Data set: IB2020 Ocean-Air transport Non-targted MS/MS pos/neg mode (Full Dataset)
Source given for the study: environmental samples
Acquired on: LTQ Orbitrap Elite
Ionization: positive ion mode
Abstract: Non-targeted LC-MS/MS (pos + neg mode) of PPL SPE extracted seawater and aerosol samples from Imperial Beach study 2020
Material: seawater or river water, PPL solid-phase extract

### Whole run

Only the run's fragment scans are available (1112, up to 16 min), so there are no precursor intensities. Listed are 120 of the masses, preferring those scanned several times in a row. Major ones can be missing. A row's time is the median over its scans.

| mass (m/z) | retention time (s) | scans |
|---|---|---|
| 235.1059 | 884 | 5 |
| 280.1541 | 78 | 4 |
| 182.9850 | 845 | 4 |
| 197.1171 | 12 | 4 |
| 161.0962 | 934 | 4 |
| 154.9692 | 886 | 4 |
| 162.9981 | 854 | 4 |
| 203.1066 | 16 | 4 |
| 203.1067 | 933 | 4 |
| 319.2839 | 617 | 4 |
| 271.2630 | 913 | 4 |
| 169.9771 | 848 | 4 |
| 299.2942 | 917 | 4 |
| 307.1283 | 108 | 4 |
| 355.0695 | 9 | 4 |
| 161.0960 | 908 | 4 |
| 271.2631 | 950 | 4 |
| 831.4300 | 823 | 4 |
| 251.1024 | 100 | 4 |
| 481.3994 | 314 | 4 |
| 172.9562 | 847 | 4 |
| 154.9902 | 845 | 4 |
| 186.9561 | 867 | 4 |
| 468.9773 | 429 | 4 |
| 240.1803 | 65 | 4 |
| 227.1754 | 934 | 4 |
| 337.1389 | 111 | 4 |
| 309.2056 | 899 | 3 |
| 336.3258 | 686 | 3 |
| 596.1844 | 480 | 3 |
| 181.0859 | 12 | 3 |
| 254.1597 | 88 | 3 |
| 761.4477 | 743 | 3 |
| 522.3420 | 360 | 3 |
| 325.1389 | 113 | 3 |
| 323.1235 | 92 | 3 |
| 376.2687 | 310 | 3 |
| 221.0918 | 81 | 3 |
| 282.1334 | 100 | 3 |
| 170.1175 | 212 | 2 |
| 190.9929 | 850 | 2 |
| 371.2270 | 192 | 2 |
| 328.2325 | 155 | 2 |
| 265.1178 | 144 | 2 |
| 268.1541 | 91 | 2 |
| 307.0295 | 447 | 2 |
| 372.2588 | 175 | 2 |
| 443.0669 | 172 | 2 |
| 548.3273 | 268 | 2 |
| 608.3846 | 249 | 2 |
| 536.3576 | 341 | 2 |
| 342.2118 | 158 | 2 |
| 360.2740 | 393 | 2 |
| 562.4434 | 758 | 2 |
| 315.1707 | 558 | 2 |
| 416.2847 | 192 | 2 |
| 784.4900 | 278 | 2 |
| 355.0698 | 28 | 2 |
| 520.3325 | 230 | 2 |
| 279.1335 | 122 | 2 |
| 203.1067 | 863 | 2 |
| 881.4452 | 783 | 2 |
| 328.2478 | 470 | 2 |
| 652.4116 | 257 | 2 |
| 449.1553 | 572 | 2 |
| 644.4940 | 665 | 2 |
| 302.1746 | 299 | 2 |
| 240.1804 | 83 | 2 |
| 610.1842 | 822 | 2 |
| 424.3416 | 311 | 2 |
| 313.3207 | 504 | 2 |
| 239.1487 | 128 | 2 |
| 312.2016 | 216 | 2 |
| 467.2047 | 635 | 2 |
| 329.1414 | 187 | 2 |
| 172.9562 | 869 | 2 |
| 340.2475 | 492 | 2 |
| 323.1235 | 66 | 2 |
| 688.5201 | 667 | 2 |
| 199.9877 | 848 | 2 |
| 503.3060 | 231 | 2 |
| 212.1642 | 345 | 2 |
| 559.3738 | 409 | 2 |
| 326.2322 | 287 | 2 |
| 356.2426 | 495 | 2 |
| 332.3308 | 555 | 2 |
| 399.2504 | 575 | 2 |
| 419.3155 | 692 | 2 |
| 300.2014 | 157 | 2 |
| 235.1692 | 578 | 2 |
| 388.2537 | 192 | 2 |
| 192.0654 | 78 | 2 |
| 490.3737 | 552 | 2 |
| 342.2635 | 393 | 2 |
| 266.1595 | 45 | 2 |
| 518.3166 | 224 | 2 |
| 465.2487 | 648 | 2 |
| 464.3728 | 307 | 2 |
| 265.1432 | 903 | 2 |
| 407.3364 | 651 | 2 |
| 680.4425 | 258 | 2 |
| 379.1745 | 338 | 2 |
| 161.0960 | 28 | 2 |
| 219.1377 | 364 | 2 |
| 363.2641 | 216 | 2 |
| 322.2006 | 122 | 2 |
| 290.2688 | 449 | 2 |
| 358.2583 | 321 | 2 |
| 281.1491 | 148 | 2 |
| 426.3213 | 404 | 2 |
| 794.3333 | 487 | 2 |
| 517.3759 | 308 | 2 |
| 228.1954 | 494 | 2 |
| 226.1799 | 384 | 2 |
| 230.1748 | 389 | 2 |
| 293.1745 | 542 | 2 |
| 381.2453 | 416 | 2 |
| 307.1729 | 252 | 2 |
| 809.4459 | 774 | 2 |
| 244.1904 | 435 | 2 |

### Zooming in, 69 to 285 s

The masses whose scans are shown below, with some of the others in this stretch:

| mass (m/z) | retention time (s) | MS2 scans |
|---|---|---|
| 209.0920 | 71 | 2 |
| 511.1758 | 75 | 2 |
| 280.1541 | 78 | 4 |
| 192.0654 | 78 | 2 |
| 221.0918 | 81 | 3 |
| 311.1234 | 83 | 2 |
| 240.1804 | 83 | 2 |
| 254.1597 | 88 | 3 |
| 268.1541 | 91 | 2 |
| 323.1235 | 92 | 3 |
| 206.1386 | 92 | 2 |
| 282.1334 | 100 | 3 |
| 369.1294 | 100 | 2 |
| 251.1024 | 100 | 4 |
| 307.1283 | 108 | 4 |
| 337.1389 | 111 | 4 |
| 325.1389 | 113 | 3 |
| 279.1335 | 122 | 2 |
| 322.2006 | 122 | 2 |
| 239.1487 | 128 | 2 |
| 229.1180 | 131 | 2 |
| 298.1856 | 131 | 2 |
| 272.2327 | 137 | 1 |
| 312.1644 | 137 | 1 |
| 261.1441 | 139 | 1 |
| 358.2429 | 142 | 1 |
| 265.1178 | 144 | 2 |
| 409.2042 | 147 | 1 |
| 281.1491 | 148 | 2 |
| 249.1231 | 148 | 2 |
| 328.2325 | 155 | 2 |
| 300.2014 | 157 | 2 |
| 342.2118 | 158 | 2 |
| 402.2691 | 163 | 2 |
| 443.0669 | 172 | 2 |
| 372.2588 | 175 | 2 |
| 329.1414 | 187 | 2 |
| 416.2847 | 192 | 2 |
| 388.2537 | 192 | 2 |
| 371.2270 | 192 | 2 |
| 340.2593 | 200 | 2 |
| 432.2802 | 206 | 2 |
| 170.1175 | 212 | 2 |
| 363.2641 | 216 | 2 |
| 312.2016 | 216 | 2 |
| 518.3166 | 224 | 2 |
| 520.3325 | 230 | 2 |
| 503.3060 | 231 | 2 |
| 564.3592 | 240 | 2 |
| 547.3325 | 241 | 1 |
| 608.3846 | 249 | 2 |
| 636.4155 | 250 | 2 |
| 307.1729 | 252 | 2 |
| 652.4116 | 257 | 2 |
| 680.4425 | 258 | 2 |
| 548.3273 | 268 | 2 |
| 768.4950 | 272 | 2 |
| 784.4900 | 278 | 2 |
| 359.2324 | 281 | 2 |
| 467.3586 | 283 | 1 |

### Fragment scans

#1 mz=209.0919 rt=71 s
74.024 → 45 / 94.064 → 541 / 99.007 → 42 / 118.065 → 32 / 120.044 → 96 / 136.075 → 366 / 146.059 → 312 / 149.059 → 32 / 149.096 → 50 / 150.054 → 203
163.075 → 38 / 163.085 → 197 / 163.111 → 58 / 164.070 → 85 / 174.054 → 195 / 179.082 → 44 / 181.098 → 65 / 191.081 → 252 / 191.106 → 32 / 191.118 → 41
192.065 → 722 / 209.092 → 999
Kynurenine, C10H12N2O3, [M+H]+, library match (level 2). SMILES Nc1ccccc1C(=O)CC(N)C(=O)O. (Organooxygen compounds).
Peak assignments:
- 209.092: C10H13N2O3+ (precursor)
- 192.065: C10H10NO3+
- 174.054: C10H8NO2+
- 164.070: C9H10NO2+
- 163.085: C9H11N2O+
- 150.054: C8H8NO2+
- 146.059: C9H8NO+
- 136.075: C8H10NO+ (*CC(=O)c1ccccc1N)
- 120.044: C7H6NO+ (*C(=O)c1ccccc1N)
- 118.065: C8H8N+
- 99.007: C4H3O3+
- 94.064: C6H8N+ (*c1ccccc1N)
- 74.024: C2H4NO2+

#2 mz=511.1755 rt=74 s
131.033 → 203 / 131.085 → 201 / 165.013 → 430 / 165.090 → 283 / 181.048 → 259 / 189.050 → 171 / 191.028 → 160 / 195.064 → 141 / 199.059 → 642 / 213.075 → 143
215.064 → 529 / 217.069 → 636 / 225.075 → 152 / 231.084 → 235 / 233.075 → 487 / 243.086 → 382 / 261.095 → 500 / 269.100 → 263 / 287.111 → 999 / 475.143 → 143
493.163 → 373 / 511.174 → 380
The ion is best explained as C19H22F3N10O4+.
Peak assignments:
- 511.174: C19H22F3N10O4+ (precursor)
- 493.163: C19H20F3N10O3+
- 181.048: C9H9O4+
- 165.090: C10H13O2+
- 131.085: C10H11+
- 131.033: C5H7O4+

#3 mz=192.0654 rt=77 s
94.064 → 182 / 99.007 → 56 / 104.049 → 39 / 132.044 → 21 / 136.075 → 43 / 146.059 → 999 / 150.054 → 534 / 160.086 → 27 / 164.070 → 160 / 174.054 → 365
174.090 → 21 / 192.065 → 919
C10H10NO3+; most likely C10H9NO3 as [M+H]+. No structure assigned.
Peak assignments:
- 192.065: C10H10NO3+ (precursor)
- 174.054: C10H8NO2+
- 164.070: C9H10NO2+
- 150.054: C8H8NO2+
- 146.059: C9H8NO+
- 136.075: C8H10NO+
- 99.007: C4H3O3+
- 94.064: C6H8N+

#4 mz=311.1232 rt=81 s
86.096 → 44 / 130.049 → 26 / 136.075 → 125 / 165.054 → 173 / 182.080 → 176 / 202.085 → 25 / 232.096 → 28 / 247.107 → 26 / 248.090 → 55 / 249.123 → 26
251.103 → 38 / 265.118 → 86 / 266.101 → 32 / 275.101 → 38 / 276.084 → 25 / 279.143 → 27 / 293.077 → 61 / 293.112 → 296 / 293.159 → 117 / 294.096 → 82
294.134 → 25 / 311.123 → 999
C14H19N2O6+; most likely C14H18N2O6 as [M+H]+. No structure assigned. Likely class: Carboxylic acids and derivatives.
Chance of each structure for C14H18N2O6 [M+H]+:
- NC(=O)CCC(NC(Cc1ccc(O)cc1)C(=O)O)C(=O)O 21%
- Glutamyltyrosine, NC(CCC(=O)NC(Cc1ccc(O)cc1)C(=O)O)C(=O)O 15%
- other 64%
Peak assignments:
- 311.123: C14H19N2O6+ (precursor)
- 294.096: C14H16NO6+
- 293.112: C14H17N2O5+
- 276.084: C14H14NO5+
- 275.101: C14H15N2O4+
- 266.101: C13H16NO5+
- 247.107: C13H15N2O3+
- 232.096: C13H14NO3+
- 202.085: C12H12NO2+
- 182.080: C9H12NO3+
- 165.054: C9H9O3+
- 136.075: C8H10NO+
- 130.049: C5H8NO3+
- 86.096: C5H12N+

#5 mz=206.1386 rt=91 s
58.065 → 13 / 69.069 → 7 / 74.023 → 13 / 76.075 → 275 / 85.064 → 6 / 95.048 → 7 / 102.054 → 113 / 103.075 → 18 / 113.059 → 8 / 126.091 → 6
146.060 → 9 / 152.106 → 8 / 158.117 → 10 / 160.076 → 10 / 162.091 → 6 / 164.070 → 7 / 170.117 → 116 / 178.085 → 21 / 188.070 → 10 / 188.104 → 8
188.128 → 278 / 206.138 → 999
C9H19NO4, seen as [M+H]+. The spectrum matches Dexpanthenol, C(C)(C)(CO)C(O)C(=O)NCCCO (MSI level 2). Compound class: Lipids and lipid-like molecules > Fatty Acyls.
Peak assignments:
- 206.138: C9H20NO4+ (precursor)
- 188.128: C9H18NO3+
- 170.117: C9H16NO2+
- 152.106: C9H14NO+
- 113.059: C6H9O2+
- 103.075: C5H11O2+ (*C(O)C(C)(C)CO)
- 102.054: C4H8NO2+ (*C(=O)NCCCO)
- 95.048: C6H7O+
- 85.064: C5H9O+
- 76.075: C3H10NO+
- 74.023: C2H4NO2+
- 69.069: C5H9+
- 58.065: C3H8N+

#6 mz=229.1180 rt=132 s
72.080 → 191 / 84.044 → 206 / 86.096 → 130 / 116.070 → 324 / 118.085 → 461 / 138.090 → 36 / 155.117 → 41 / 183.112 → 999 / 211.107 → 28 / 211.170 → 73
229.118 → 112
Level 2: Pyroglutamylvaline | C10H16N2O4 | [M+H]+ | C(=O)(O)C(NC(=O)C1CCC(=O)N1)C(C)C. Class: Organic acids and derivatives > Carboxylic acids and derivatives.
Peak assignments:
- 229.118: C10H17N2O4+ (precursor)
- 211.107: C10H15N2O3+
- 183.112: C9H15N2O2+
- 155.117: C8H15N2O+
- 138.090: C8H12NO+
- 118.085: C5H12NO2+
- 116.070: C5H10NO2+
- 86.096: C5H12N+
- 84.044: C4H6NO+ (*C1CCC(=O)N1)
- 72.080: C4H10N+ valine immonium

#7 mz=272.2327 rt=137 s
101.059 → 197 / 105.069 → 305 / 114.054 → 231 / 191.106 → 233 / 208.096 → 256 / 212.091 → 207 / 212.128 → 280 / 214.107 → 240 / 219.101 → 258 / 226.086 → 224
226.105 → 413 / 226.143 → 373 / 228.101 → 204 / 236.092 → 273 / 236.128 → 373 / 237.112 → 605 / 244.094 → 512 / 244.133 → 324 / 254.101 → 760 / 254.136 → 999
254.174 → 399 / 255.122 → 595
Tentative composition C14H30N3O2+. This scan alone may not settle the call.

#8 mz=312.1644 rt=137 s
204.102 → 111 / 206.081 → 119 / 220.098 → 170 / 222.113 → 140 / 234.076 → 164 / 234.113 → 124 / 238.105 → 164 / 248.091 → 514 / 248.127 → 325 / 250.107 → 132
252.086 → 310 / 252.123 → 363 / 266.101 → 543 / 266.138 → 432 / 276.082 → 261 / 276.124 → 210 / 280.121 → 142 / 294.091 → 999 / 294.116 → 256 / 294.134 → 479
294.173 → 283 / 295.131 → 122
Tentative composition C12H26NO8+. This scan alone may not settle the call.

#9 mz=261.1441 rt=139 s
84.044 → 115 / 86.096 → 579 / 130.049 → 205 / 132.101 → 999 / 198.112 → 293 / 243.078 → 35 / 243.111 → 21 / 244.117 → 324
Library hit: gamma-Glutamylleucine; C11H20N2O5; [M+H]+; CC(C)CC(N=C(O)CCC(N)C(=O)O)C(=O)O. Stereochemistry is not determined. Compound class: Carboxylic acids and derivatives.
Peak assignments:
- 244.117: C11H18NO5+
- 198.112: C10H16NO3+
- 132.101: C6H14NO2+
- 130.049: C5H8NO3+
- 86.096: C5H12N+
- 84.044: C4H6NO+

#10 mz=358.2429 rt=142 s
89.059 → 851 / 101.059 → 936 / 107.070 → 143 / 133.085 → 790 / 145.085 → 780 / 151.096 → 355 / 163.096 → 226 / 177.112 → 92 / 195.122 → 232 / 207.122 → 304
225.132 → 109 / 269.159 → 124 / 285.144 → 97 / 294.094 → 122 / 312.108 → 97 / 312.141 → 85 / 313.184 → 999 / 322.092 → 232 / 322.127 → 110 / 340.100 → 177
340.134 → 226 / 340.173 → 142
C15H36NO8+; most likely C15H32O8 as [M+NH4]+. No structure assigned.
Peak assignments:
- 313.184: C13H29O8+
- 269.159: C11H25O7+
- 225.132: C9H21O6+
- 195.122: C8H19O5+
- 177.112: C8H17O4+
- 163.096: C7H15O4+
- 151.096: C6H15O4+
- 145.085: C7H13O3+
- 133.085: C6H13O3+
- 107.070: C4H11O3+
- 101.059: C5H9O2+
- 89.059: C4H9O2+

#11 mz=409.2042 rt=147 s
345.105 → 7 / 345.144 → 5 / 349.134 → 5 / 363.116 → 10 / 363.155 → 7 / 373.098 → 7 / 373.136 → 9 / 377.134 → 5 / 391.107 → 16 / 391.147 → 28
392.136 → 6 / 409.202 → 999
Composition C16H34NaO10+; not identified further. This ion alone may not settle the call.

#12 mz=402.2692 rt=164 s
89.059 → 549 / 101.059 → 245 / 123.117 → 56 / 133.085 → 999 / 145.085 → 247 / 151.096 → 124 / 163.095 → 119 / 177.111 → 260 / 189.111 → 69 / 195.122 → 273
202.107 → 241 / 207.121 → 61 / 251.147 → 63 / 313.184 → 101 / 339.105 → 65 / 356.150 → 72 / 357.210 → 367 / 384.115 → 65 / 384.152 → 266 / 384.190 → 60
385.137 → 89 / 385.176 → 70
Composition C17H40NO9+; not identified further.
Peak assignments:
- 357.210: C15H33O9+
- 313.184: C13H29O8+
- 207.121: C9H19O5+
- 202.107: C9H16NO4+
- 195.122: C8H19O5+
- 189.111: C9H17O4+
- 177.111: C8H17O4+
- 163.095: C7H15O4+
- 151.096: C6H15O4+
- 145.085: C7H13O3+
- 133.085: C6H13O3+
- 123.117: C9H15+
- 101.059: C5H9O2+
- 89.059: C4H9O2+

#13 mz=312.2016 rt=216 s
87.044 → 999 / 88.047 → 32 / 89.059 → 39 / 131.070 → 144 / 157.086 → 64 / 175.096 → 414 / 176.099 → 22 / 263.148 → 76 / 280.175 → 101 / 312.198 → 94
C13H30NO7+; most likely C13H26O7 as [M+NH4]+. No structure assigned. Likely class: Organooxygen compounds.
Chance of each structure for C13H26O7 [M+NH4]+:
- COCCOCCOCCOCCOCCOC(C)=O 18%
- 2-methoxy-1,4,7,10,13,16-hexaoxacyclooctadecane, COC1COCCOCCOCCOCCOCCO1 7%
- COCCOCCOCCOCCOCCOCC=O 3%
- other 72%
Peak assignments:
- 312.198: C13H30NO7+ (precursor)
- 280.175: C12H26NO6+
- 263.148: C12H23O6+
- 157.086: C8H13O3+
- 131.070: C6H11O3+
- 87.044: C4H7O2+

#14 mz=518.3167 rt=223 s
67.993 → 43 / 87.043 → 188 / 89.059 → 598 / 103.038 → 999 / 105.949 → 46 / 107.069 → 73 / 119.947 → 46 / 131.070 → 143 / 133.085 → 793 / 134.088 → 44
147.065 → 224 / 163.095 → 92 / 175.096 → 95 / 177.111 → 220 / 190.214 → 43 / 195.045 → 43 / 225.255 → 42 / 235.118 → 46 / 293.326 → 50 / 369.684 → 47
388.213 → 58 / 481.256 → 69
C22H48NO12+; most likely C22H44O12 as [M+NH4]+. No structure assigned. Likely class: Carboxylic acids and derivatives.
Chance of each structure for C22H44O12 [M+NH4]+:
- CCOC(=O)COCCOCCOCCOCCOCCOCCOCCOCCOCCO (in silico) 20%
- COC(=O)CCOCCOCCOCCOCCOCCOCCOCCOCCOCCO 3%
- other 77%
Peak assignments:
- 177.111: C8H17O4+
- 175.096: C8H15O4+
- 163.095: C7H15O4+
- 147.065: C6H11O4+
- 133.085: C6H13O3+
- 131.070: C6H11O3+
- 107.069: C4H11O3+
- 103.038: C4H7O3+
- 89.059: C4H9O2+
- 87.043: C4H7O2+

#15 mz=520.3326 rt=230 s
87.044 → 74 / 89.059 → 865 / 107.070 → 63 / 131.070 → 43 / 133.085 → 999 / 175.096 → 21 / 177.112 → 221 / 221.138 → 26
C22H46O12, seen as [M+NH4]+. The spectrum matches undecaethylene glycol, OCCOCCOCCOCCOCCOCCOCCOCCOCCOCCOCCO (MSI level 2). (Organic oxygen compounds > Organooxygen compounds).
Peak assignments:
- 221.138: C10H21O5+ (*CCOCCOCCOCCOCCO)
- 177.112: C8H17O4+ (*CCOCCOCCOCCO)
- 175.096: C8H15O4+
- 133.085: C6H13O3+ (*CCOCCOCCO)
- 131.070: C6H11O3+
- 89.059: C4H9O2+ (*CCOCCO)
- 87.044: C4H7O2+

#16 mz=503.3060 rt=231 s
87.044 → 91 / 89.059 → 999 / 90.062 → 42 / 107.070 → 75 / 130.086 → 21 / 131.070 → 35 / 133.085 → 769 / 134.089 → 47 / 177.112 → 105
Appears at about the same time as scan 15, and the two masses fit one molecule, C22H46O12, as [M+NH4]+ there and [M+H]+ here. [M+H]+, C22H46O12, OCCOCCOCCOCCOCCOCCOCCOCCOCCOCCOCCO, undecaethylene glycol [level 2]. (Organooxygen compounds).
Peak assignments:
- 177.112: C8H17O4+ (*CCOCCOCCOCCO)
- 133.085: C6H13O3+ (*CCOCCOCCO)
- 131.070: C6H11O3+
- 107.070: C4H11O3+ (*OCCOCCO)
- 89.059: C4H9O2+ (*CCOCCO)
- 87.044: C4H7O2+

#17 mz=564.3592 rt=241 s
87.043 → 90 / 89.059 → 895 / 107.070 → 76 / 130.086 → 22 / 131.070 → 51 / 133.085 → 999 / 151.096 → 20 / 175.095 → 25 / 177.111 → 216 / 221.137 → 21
C24H50O13, [M+NH4]+: dodecaethylene glycol or an isomer (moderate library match). OCCOCCOCCOCCOCCOCCOCCOCCOCCOCCOCCOCCO. Belongs to Organic oxygen compounds / Organooxygen compounds.
Peak assignments:
- 221.137: C10H21O5+
- 177.111: C8H17O4+
- 175.095: C8H15O4+
- 133.085: C6H13O3+
- 131.070: C6H11O3+
- 89.059: C4H9O2+
- 87.043: C4H7O2+

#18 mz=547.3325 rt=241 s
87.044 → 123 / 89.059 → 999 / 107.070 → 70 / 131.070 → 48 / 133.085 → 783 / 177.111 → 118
Elutes with scan 17, and together they fit one molecule, C24H50O13, as [M+NH4]+ there and [M+H]+ here. [M+H]+ of C24H50O13, probably dodecaethylene glycol, OCCOCCOCCOCCOCCOCCOCCOCCOCCOCCOCCOCCO. Likely class: Organooxygen compounds.
Chance of each structure for C24H50O13 [M+H]+:
- dodecaethylene glycol, OCCOCCOCCOCCOCCOCCOCCOCCOCCOCCOCCOCCO 84%
- other 16%
Peak assignments:
- 177.111: C8H17O4+ (*CCOCCOCCOCCO)
- 133.085: C6H13O3+ (*CCOCCOCCO)
- 131.070: C6H11O3+
- 107.070: C4H11O3+ (*OCCOCCO)
- 89.059: C4H9O2+ (*CCOCCO)
- 87.044: C4H7O2+

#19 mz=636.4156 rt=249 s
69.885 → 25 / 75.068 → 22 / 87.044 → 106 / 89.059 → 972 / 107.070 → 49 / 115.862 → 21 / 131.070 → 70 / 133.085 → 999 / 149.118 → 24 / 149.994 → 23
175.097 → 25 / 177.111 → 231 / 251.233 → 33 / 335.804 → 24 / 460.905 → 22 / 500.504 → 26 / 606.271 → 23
C28H62NO14+; most likely C28H58O14 as [M+NH4]+. No structure assigned. Likely class: Organooxygen compounds.
Chance of each structure for C28H58O14 [M+NH4]+:
- CCOCCOCCOCCOCCOCCOCCOCCOCCOCCOCCOCCOCCOCCO 19%
- OCCOCCOCCOCCOCCOCCOCCCCOCCOCCOCCOCCOCCOCCO (in silico) 13%
- other 68%
Peak assignments:
- 177.111: C8H17O4+
- 133.085: C6H13O3+
- 131.070: C6H11O3+
- 107.070: C4H11O3+
- 89.059: C4H9O2+
- 87.044: C4H7O2+

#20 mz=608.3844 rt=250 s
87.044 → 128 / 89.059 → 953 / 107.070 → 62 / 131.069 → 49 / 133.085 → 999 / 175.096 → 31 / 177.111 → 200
Tentative: HO-PEG13-OH (C26H54O14, [M+NH4]+), OCCOCCOCCOCCOCCOCCOCCOCCOCCOCCOCCOCCOCCO, or a close isomer.
Peak assignments:
- 177.111: C8H17O4+
- 133.085: C6H13O3+
- 89.059: C4H9O2+
- 87.044: C4H7O2+

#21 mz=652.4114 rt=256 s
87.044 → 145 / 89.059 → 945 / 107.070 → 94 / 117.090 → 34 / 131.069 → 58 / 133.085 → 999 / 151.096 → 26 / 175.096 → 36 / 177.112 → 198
Level 3: C28H58O15 | [M+NH4]+ | HO-PEG14-OH or isomer | OCCOCCOCCOCCOCCOCCOCCOCCOCCOCCOCCOCCOCCOCCO.
Peak assignments:
- 177.112: C8H17O4+
- 175.096: C8H15O4+
- 133.085: C6H13O3+
- 131.069: C6H11O3+
- 117.090: C6H13O2+
- 89.059: C4H9O2+
- 87.044: C4H7O2+

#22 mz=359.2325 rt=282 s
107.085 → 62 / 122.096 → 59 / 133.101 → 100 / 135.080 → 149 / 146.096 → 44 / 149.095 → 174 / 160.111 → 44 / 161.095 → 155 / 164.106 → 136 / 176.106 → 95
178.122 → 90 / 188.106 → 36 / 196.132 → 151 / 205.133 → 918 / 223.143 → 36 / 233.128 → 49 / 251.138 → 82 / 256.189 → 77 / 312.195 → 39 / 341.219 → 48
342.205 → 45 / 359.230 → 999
Composition C21H31N2O3+; not identified further.
Peak assignments:
- 359.230: C21H31N2O3+ (precursor)
- 342.205: C21H28NO3+
- 312.195: C20H26NO2+
- 256.189: C14H26NO3+
- 251.138: C13H19N2O3+
- 233.128: C13H17N2O2+
- 205.133: C12H17N2O+
- 196.132: C11H18NO2+
- 178.122: C11H16NO+
- 176.106: C11H14NO+
- 164.106: C10H14NO+
- 161.095: C11H13O+
- 160.111: C11H14N+
- 149.095: C10H13O+
- 146.096: C10H12N+
- 135.080: C9H11O+
- 133.101: C10H13+
- 122.096: C8H12N+
- 107.085: C8H11+

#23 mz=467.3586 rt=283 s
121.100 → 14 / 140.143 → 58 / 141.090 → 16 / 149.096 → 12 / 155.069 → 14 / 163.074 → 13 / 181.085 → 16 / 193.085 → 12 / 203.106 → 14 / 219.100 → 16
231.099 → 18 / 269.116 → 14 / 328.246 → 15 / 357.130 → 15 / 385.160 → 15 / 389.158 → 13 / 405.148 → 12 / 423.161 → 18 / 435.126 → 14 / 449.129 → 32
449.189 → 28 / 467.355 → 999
Small ions: 149.096 C10H13O+, 141.090 C8H13O2+, 140.143 C9H18N+.

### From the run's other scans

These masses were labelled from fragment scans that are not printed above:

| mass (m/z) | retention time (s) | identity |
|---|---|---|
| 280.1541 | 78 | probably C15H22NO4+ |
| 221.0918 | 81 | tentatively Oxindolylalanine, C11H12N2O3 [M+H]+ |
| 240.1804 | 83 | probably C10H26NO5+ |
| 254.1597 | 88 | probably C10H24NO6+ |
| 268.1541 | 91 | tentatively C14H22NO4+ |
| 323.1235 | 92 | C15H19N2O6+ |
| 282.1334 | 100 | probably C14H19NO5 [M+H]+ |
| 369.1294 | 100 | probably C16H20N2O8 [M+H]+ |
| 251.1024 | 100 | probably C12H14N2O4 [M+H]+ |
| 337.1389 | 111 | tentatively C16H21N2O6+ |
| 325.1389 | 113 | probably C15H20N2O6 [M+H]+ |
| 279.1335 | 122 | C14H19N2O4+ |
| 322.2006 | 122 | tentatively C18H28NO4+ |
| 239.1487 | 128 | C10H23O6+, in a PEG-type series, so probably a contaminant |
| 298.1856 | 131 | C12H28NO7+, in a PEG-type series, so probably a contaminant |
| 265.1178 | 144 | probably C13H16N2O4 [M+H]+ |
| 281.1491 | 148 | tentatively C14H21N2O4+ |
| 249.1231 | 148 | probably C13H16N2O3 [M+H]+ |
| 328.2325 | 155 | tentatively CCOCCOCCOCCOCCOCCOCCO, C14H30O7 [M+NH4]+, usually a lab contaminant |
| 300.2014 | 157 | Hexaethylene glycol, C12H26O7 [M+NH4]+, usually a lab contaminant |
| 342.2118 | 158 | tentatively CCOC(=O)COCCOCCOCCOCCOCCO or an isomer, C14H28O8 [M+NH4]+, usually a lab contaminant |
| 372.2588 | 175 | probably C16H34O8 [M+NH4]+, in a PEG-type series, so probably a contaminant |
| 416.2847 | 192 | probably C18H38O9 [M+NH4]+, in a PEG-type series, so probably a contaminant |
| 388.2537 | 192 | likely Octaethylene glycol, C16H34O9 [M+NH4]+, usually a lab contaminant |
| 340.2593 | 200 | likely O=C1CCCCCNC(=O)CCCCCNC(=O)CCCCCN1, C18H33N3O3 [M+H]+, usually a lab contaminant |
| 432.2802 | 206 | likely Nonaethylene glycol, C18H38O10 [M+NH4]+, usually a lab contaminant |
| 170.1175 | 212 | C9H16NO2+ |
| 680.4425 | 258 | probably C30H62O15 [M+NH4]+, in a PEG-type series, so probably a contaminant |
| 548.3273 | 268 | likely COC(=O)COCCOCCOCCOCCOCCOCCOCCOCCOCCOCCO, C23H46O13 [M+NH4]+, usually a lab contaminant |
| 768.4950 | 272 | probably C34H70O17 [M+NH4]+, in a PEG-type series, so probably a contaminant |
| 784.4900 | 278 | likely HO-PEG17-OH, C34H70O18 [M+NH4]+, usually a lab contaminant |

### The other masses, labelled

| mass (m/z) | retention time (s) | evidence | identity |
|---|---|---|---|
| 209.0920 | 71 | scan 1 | putatively Kynurenine, C10H12N2O3 [M+H]+ |
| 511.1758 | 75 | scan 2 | C19H22F3N10O4+ |
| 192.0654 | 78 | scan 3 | probably C10H9NO3 [M+H]+ |
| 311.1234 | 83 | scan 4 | probably C14H18N2O6 [M+H]+ |
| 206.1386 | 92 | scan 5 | putatively Dexpanthenol, C9H19NO4 [M+H]+ |
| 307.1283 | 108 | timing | probably [M+H-H2O]+ of the molecule that gives 325.1389 (C15H20N2O6) |
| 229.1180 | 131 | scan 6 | putatively Pyroglutamylvaline, C10H16N2O4 [M+H]+ |
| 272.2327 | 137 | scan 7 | tentatively C14H30N3O2+ |
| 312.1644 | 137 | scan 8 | tentatively C12H26NO8+ |
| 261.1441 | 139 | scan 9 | putatively gamma-Glutamylleucine or an isomer, C11H20N2O5 [M+H]+ |
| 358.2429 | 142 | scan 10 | probably C15H32O8 [M+NH4]+ |
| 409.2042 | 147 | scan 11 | probably C16H34NaO10+ |
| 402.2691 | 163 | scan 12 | C17H40NO9+ |
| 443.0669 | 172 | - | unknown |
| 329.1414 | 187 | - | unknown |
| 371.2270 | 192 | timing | probably [M+H]+ of the molecule that gives 388.2537 (likely Octaethylene glycol), usually a lab contaminant |
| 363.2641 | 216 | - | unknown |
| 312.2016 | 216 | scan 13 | probably C13H26O7 [M+NH4]+ |
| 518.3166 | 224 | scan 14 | probably C22H44O12 [M+NH4]+, in a PEG-type series, so probably a contaminant |
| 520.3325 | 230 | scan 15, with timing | probably [M+NH4]+ of the molecule that gives 503.3060 (putatively undecaethylene glycol), usually a lab contaminant |
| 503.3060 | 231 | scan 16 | putatively undecaethylene glycol, C22H46O12 [M+H]+, usually a lab contaminant |
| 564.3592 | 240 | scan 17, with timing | probably [M+NH4]+ of the molecule that gives 547.3325 (likely dodecaethylene glycol), usually a lab contaminant |
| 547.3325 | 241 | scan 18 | likely dodecaethylene glycol, C24H50O13 [M+H]+, usually a lab contaminant |
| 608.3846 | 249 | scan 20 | tentatively HO-PEG13-OH or an isomer, C26H54O14 [M+NH4]+, usually a lab contaminant |
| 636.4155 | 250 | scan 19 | probably C28H58O14 [M+NH4]+, in a PEG-type series, so probably a contaminant |
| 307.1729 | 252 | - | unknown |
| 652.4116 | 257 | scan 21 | tentatively HO-PEG14-OH or an isomer, C28H58O15 [M+NH4]+, usually a lab contaminant |
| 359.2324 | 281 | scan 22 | C21H31N2O3+ |
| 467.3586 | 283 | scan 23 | unknown |

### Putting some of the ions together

- At 113 s, 2 masses probably come from one molecule, C15H20N2O6: 325.1389 [M+H]+ and 307.1283 [M+H-H2O]+.
- At 192 s, 2 masses probably come from one molecule, likely Octaethylene glycol (C16H34O9), usually a lab contaminant: 388.2537 [M+NH4]+ and 371.2270 [M+H]+.
- At 231 s, 2 masses probably come from one molecule, putatively undecaethylene glycol (C22H46O12), usually a lab contaminant: 503.3060 [M+H]+ and 520.3325 [M+NH4]+.
- At 241 s, 2 masses probably come from one molecule, likely dodecaethylene glycol (C24H50O13), usually a lab contaminant: 547.3325 [M+H]+ and 564.3592 [M+NH4]+.